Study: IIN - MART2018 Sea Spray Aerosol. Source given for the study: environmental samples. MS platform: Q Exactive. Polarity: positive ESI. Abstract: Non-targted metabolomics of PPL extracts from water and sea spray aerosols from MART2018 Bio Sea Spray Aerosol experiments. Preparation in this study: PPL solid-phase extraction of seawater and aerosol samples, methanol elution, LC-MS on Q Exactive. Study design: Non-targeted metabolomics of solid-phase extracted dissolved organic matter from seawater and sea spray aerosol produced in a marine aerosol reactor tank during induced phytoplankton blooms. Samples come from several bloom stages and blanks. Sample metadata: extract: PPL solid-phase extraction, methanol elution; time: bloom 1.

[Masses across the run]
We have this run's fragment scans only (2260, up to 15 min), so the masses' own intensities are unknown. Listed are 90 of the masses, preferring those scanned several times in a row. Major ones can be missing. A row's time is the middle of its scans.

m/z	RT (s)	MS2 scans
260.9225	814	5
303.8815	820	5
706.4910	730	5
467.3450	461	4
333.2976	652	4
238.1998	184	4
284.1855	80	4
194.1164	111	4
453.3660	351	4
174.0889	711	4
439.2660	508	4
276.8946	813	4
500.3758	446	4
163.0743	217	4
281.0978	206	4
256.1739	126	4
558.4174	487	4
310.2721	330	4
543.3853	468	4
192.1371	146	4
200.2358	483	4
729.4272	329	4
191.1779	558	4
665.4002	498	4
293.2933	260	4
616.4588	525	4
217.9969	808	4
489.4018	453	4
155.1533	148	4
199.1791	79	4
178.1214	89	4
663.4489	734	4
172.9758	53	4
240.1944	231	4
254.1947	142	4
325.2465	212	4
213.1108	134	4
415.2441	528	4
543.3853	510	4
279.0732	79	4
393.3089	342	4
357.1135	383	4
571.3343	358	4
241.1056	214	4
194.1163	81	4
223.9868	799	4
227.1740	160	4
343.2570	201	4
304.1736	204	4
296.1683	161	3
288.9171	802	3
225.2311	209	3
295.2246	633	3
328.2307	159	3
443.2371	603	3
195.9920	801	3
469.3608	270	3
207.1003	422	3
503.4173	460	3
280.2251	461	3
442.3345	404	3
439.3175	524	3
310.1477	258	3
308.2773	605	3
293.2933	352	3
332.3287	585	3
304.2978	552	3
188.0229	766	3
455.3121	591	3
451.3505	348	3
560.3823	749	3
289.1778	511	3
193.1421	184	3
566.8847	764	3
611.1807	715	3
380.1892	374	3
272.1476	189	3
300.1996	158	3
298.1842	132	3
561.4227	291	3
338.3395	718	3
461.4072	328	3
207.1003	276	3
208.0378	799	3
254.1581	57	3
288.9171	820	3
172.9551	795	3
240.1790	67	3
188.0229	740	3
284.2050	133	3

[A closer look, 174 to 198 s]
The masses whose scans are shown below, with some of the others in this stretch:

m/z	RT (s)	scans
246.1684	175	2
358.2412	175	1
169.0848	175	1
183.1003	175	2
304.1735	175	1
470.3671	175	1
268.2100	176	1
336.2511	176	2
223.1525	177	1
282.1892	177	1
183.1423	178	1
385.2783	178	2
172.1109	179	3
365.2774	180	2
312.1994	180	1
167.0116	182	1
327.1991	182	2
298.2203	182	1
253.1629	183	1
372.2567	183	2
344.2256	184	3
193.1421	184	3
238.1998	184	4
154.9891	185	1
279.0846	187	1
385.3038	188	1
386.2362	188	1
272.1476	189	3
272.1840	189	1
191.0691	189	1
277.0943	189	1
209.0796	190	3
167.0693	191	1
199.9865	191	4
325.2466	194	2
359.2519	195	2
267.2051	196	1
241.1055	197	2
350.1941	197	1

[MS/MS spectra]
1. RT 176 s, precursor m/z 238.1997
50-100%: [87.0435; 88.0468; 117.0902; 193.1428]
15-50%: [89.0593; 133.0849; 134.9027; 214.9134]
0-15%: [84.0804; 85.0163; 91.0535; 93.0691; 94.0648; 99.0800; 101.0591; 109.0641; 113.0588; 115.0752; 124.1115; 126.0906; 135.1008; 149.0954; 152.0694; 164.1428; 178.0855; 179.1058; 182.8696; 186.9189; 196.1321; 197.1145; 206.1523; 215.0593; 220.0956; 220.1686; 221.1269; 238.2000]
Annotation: Tentative composition C11H28NO4+. Estimated probability 0.53.
Peaks: 238.2000 precursor | 193.1428 C9H21O4+ | 135.1008 C6H15O3+ | 117.0902 C6H13O2+ | 115.0752 C6H11O2+ | 113.0588 C6H9O2+ | 109.0641 C7H9O+ | 101.0591 C5H9O2+ | 99.0800 C6H11O+ | 93.0691 C7H9+ | 91.0535 C7H7+ | 89.0593 C4H9O2+ | 87.0435 C4H7O2+

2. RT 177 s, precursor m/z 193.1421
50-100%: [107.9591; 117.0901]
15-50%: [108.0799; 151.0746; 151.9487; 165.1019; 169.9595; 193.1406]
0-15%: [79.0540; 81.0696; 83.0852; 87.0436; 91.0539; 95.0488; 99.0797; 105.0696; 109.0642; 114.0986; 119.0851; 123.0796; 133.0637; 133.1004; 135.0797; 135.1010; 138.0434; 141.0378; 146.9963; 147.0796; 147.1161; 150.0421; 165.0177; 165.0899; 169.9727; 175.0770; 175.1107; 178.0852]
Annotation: Ion C9H21O4+, likely [M+H]+ of C9H20O4; structure open.

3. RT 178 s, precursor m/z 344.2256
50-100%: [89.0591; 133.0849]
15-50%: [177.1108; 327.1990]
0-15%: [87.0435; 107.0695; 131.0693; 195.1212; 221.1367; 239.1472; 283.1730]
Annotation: heptaethylene glycol, OCCOCCOCCOCCOCCOCCOCCO; C14H30O8, [M+NH4]+. No standard was run. Estimated probability 0.96. Likely class: Organooxygen compounds.
Possible structures for C14H30O8 [M+NH4]+ (probability): heptaethylene glycol, OCCOCCOCCOCCOCCOCCOCCO (96%) | none of these (4%)
Peaks: 327.1990 C14H31O8+ | 177.1108 C8H17O4+ from *CCOCCOCCOCCO | 133.0849 C6H13O3+ from *CCOCCOCCO | 89.0591 C4H9O2+ from *CCOCCO

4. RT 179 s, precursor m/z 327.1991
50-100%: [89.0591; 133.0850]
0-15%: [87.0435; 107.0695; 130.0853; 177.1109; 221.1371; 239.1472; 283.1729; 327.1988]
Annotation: Comes out with scan 3, and the two masses fit one molecule, C14H30O8, as [M+NH4]+ there and [M+H]+ here. That would make the ion C14H31O8+.
Peaks: 327.1988 precursor | 177.1109 C8H17O4+ | 133.0850 C6H13O3+ | 89.0591 C4H9O2+

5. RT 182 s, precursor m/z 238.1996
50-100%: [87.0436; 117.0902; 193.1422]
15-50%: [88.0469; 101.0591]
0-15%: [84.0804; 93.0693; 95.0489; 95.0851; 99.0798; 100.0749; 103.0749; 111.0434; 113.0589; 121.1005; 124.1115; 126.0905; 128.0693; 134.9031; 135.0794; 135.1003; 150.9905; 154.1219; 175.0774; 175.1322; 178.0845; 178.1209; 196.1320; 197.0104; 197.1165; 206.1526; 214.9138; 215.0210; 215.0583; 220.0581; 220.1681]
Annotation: Tentative composition C11H28NO4+. Estimated probability 0.53.
Peaks: 193.1422 C9H21O4+ | 175.1322 C9H19O3+ | 154.1219 C9H16NO+ | 135.1003 C6H15O3+ | 117.0902 C6H13O2+ | 113.0589 C6H9O2+ | 101.0591 C5H9O2+ | 99.0798 C6H11O+ | 93.0693 C7H9+ | 87.0436 C4H7O2+

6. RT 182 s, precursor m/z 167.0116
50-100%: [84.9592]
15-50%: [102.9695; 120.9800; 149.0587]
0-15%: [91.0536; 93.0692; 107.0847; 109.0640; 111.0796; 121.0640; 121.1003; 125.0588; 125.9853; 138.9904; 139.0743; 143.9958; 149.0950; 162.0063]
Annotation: Reads as inorganic or metal-containing ion. Estimated probability 0.80.

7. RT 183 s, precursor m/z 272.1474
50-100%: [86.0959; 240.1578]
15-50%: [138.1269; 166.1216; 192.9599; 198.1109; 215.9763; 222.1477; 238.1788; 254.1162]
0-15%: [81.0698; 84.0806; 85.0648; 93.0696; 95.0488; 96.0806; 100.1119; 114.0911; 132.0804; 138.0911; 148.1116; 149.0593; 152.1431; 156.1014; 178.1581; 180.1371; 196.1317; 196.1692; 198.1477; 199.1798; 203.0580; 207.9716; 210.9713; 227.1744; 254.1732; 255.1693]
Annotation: Losses from the precursor: C2H2O3 to 198.1477. Candidate ion formulas, none certain: C13H22NO5+ 0.67. Under C13H22NO5+: assigned product ions: 198.1477 C11H20NO2+, 198.1109 C10H16NO3+, 180.1371 C11H18NO+, 166.1216 C10H16NO+, 156.1014 C8H14NO2+, 152.1431 C10H18N+, 149.0593 C9H9O2+, 148.1116 C10H14N+, 138.1269 C9H16N+, 138.0911 C8H12NO+, 132.0804 C9H10N+, 114.0911 C6H12NO+, 96.0806 C6H10N+, 95.0488 C6H7O+, 86.0959 C5H12N+, 85.0648 C5H9O+. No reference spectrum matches.

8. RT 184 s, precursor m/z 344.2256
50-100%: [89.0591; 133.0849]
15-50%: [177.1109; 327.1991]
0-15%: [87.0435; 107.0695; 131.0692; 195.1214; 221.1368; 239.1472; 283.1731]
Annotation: heptaethylene glycol, OCCOCCOCCOCCOCCOCCOCCO; C14H30O8, [M+NH4]+. No standard was run. Estimated probability 0.96. Likely class: Organooxygen compounds.
Possible structures for C14H30O8 [M+NH4]+ (probability): heptaethylene glycol, OCCOCCOCCOCCOCCOCCOCCO (96%) | none of these (4%)
Peaks: 327.1991 C14H31O8+ | 177.1109 C8H17O4+ from *CCOCCOCCOCCO | 133.0849 C6H13O3+ from *CCOCCOCCO | 89.0591 C4H9O2+ from *CCOCCO

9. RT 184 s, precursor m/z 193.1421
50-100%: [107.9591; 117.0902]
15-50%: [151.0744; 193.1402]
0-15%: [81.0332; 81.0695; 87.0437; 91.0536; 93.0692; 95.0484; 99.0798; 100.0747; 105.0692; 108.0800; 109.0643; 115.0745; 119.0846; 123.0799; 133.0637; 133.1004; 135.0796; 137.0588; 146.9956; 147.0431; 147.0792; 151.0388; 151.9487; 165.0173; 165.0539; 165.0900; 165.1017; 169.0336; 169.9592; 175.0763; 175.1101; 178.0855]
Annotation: Ion C9H21O4+, likely [M+H]+ of C9H20O4; structure open.

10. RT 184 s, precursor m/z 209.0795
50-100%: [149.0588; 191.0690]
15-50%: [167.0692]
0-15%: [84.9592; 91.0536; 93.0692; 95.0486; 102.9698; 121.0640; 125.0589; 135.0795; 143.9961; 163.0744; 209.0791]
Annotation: The ion is C11H13O4+. Estimated probability 1.00.
Peaks: 209.0791 precursor | 191.0690 C11H11O3+ | 167.0692 C9H11O3+ | 149.0588 C9H9O2+ | 121.0640 C8H9O+

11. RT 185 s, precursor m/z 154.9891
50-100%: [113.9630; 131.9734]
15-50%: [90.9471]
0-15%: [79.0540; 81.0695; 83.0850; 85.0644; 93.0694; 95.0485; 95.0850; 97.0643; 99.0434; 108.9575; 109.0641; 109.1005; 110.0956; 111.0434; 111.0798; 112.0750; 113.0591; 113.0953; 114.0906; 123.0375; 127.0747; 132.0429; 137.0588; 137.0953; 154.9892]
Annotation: Likely iron adduct ion: FeC4H7N2O+. Estimated probability 0.92.

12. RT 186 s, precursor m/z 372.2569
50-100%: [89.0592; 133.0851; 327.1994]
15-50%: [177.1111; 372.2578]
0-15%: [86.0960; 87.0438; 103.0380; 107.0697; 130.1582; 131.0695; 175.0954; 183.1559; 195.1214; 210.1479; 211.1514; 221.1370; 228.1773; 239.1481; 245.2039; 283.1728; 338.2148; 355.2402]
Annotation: Ion C16H38NO8+, likely [M+NH4]+ of C16H34O8; structure open. Estimated probability 0.95. Likely class: Organooxygen compounds.
Possible structures for C16H34O8 [M+NH4]+ (probability): CCOCCOCCOCCOCCOCCOCCOCCO (20%) | none of these (80%)
Peaks: 372.2578 precursor | 327.1994 C14H31O8+ | 283.1728 C12H27O7+ | 239.1481 C10H23O6+ | 177.1111 C8H17O4+ | 133.0851 C6H13O3+ | 89.0592 C4H9O2+ | 87.0438 C4H7O2+

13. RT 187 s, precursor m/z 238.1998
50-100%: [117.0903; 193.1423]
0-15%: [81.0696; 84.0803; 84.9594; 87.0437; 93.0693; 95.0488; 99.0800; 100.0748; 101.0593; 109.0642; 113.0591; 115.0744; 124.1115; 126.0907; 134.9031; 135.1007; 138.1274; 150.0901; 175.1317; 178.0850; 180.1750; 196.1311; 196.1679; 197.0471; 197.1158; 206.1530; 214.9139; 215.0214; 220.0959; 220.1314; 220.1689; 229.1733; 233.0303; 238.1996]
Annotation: Tentative composition C11H28NO4+. Estimated probability 0.67.
Possible structures for C11H24O4 [M+NH4]+ (probability): 1-[1-(1-ethoxypropan-2-yloxy)propan-2-yloxy]propan-2-ol, CCOCC(C)OCC(C)OCC(C)O (12%) | 3-[3-(3-ethoxypropoxy)propoxy]propan-1-ol, CCOCCCOCCCOCCCO (5%) | none of these (83%)
Peaks: 238.1996 precursor | 193.1423 C9H21O4+ | 175.1317 C9H19O3+ | 117.0903 C6H13O2+

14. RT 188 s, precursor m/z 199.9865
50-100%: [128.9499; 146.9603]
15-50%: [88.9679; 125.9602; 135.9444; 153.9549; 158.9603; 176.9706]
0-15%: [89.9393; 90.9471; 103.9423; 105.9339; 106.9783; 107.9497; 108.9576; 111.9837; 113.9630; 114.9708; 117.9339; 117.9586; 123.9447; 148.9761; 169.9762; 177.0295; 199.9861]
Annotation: Reads as inorganic or metal-containing ion. Estimated probability 0.80.

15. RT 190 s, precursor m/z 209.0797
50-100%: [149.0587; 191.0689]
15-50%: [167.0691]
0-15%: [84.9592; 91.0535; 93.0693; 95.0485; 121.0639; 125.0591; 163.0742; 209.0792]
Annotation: The ion is C11H13O4+. Estimated probability 1.00.
Peaks: 209.0792 precursor | 191.0689 C11H11O3+ | 167.0691 C9H11O3+ | 149.0587 C9H9O2+ | 121.0639 C8H9O+

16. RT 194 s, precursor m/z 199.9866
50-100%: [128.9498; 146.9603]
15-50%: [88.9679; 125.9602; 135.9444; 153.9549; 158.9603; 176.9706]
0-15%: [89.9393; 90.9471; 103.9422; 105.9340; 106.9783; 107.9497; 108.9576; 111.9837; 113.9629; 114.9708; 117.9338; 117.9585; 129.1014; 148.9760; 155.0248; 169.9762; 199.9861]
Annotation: Reads as inorganic or metal-containing ion. Estimated probability 0.80.

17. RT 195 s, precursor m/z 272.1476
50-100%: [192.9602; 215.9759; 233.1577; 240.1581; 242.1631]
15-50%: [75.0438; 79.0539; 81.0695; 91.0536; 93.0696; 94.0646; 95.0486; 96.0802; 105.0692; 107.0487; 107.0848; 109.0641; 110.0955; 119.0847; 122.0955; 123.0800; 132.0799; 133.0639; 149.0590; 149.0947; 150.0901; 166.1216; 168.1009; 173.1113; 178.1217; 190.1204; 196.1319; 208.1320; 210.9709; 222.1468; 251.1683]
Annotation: Losses from the precursor: CH2O2 + H2O to 208.1320, C6H10O5 to 110.0955. Low-mass fragments fit 168.1009 C9H14NO2+, 166.1216 C10H16NO+, 150.0901 C9H12NO+, 149.0947 C10H13O+, 132.0799 C9H10N+, 123.0800 C8H11O+, 122.0955 C8H12N+, 119.0847 C9H11+, 110.0955 C7H12N+, 109.0641 C7H9O+, 107.0848 C8H11+, 107.0487 C7H7O+, 105.0692 C8H9+, 96.0802 C6H10N+, 95.0486 C6H7O+, 94.0646 C6H8N+, 93.0696 C7H9+, 91.0536 C7H7+, 81.0695 C6H9+, 79.0539 C6H7+, 75.0438 C3H7O2+. No formula scored well. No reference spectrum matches.

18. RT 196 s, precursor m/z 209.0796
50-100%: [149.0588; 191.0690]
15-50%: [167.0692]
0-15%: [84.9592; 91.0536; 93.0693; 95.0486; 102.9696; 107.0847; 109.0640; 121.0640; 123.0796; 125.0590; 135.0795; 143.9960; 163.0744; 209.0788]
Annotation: The ion is C11H13O4+. Estimated probability 1.00.
Peaks: 209.0788 precursor | 191.0690 C11H11O3+ | 167.0692 C9H11O3+ | 149.0588 C9H9O2+ | 121.0640 C8H9O+

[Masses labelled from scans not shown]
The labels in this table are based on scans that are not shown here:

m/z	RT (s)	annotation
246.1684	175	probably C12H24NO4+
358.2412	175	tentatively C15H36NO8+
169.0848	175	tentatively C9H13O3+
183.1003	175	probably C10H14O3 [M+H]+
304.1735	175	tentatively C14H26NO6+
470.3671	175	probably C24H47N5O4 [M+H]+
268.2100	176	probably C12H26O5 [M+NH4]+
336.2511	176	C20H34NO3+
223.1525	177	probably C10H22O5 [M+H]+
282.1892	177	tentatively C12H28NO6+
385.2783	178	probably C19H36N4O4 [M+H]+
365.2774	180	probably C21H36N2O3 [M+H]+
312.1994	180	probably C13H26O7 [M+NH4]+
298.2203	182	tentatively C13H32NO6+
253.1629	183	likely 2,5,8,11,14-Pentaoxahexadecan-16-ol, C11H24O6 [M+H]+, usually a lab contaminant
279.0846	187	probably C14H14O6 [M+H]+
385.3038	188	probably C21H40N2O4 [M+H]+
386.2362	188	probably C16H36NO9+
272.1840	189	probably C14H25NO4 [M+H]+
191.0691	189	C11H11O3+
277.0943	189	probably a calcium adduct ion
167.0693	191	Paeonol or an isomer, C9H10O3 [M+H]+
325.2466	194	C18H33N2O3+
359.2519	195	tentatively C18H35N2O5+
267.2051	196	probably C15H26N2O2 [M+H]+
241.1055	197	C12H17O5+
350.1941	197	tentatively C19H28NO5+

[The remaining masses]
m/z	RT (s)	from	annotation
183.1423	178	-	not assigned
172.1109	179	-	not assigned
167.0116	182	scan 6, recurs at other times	probably an inorganic or metal-containing ion (perhaps background, or a peak's tail)
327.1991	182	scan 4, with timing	probably [M+H]+ of the molecule that gives 344.2256 (heptaethylene glycol), usually a lab contaminant
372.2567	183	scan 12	probably C16H34O8 [M+NH4]+, in a PEG-type series, so probably a contaminant
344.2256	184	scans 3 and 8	heptaethylene glycol, C14H30O8 [M+NH4]+, usually a lab contaminant
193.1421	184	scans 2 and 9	probably C9H20O4 [M+H]+
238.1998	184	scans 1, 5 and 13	tentatively C11H28NO4+
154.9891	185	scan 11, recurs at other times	probably an iron adduct ion (perhaps background, or a peak's tail)
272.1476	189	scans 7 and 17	not assigned
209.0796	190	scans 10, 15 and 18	C11H13O4+
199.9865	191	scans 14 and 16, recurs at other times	probably an inorganic or metal-containing ion (perhaps background, or a peak's tail)

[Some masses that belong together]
- At 184 s, 2 masses probably come from one molecule, heptaethylene glycol (C14H30O8), usually a lab contaminant: 344.2256 [M+NH4]+ and 327.1991 [M+H]+.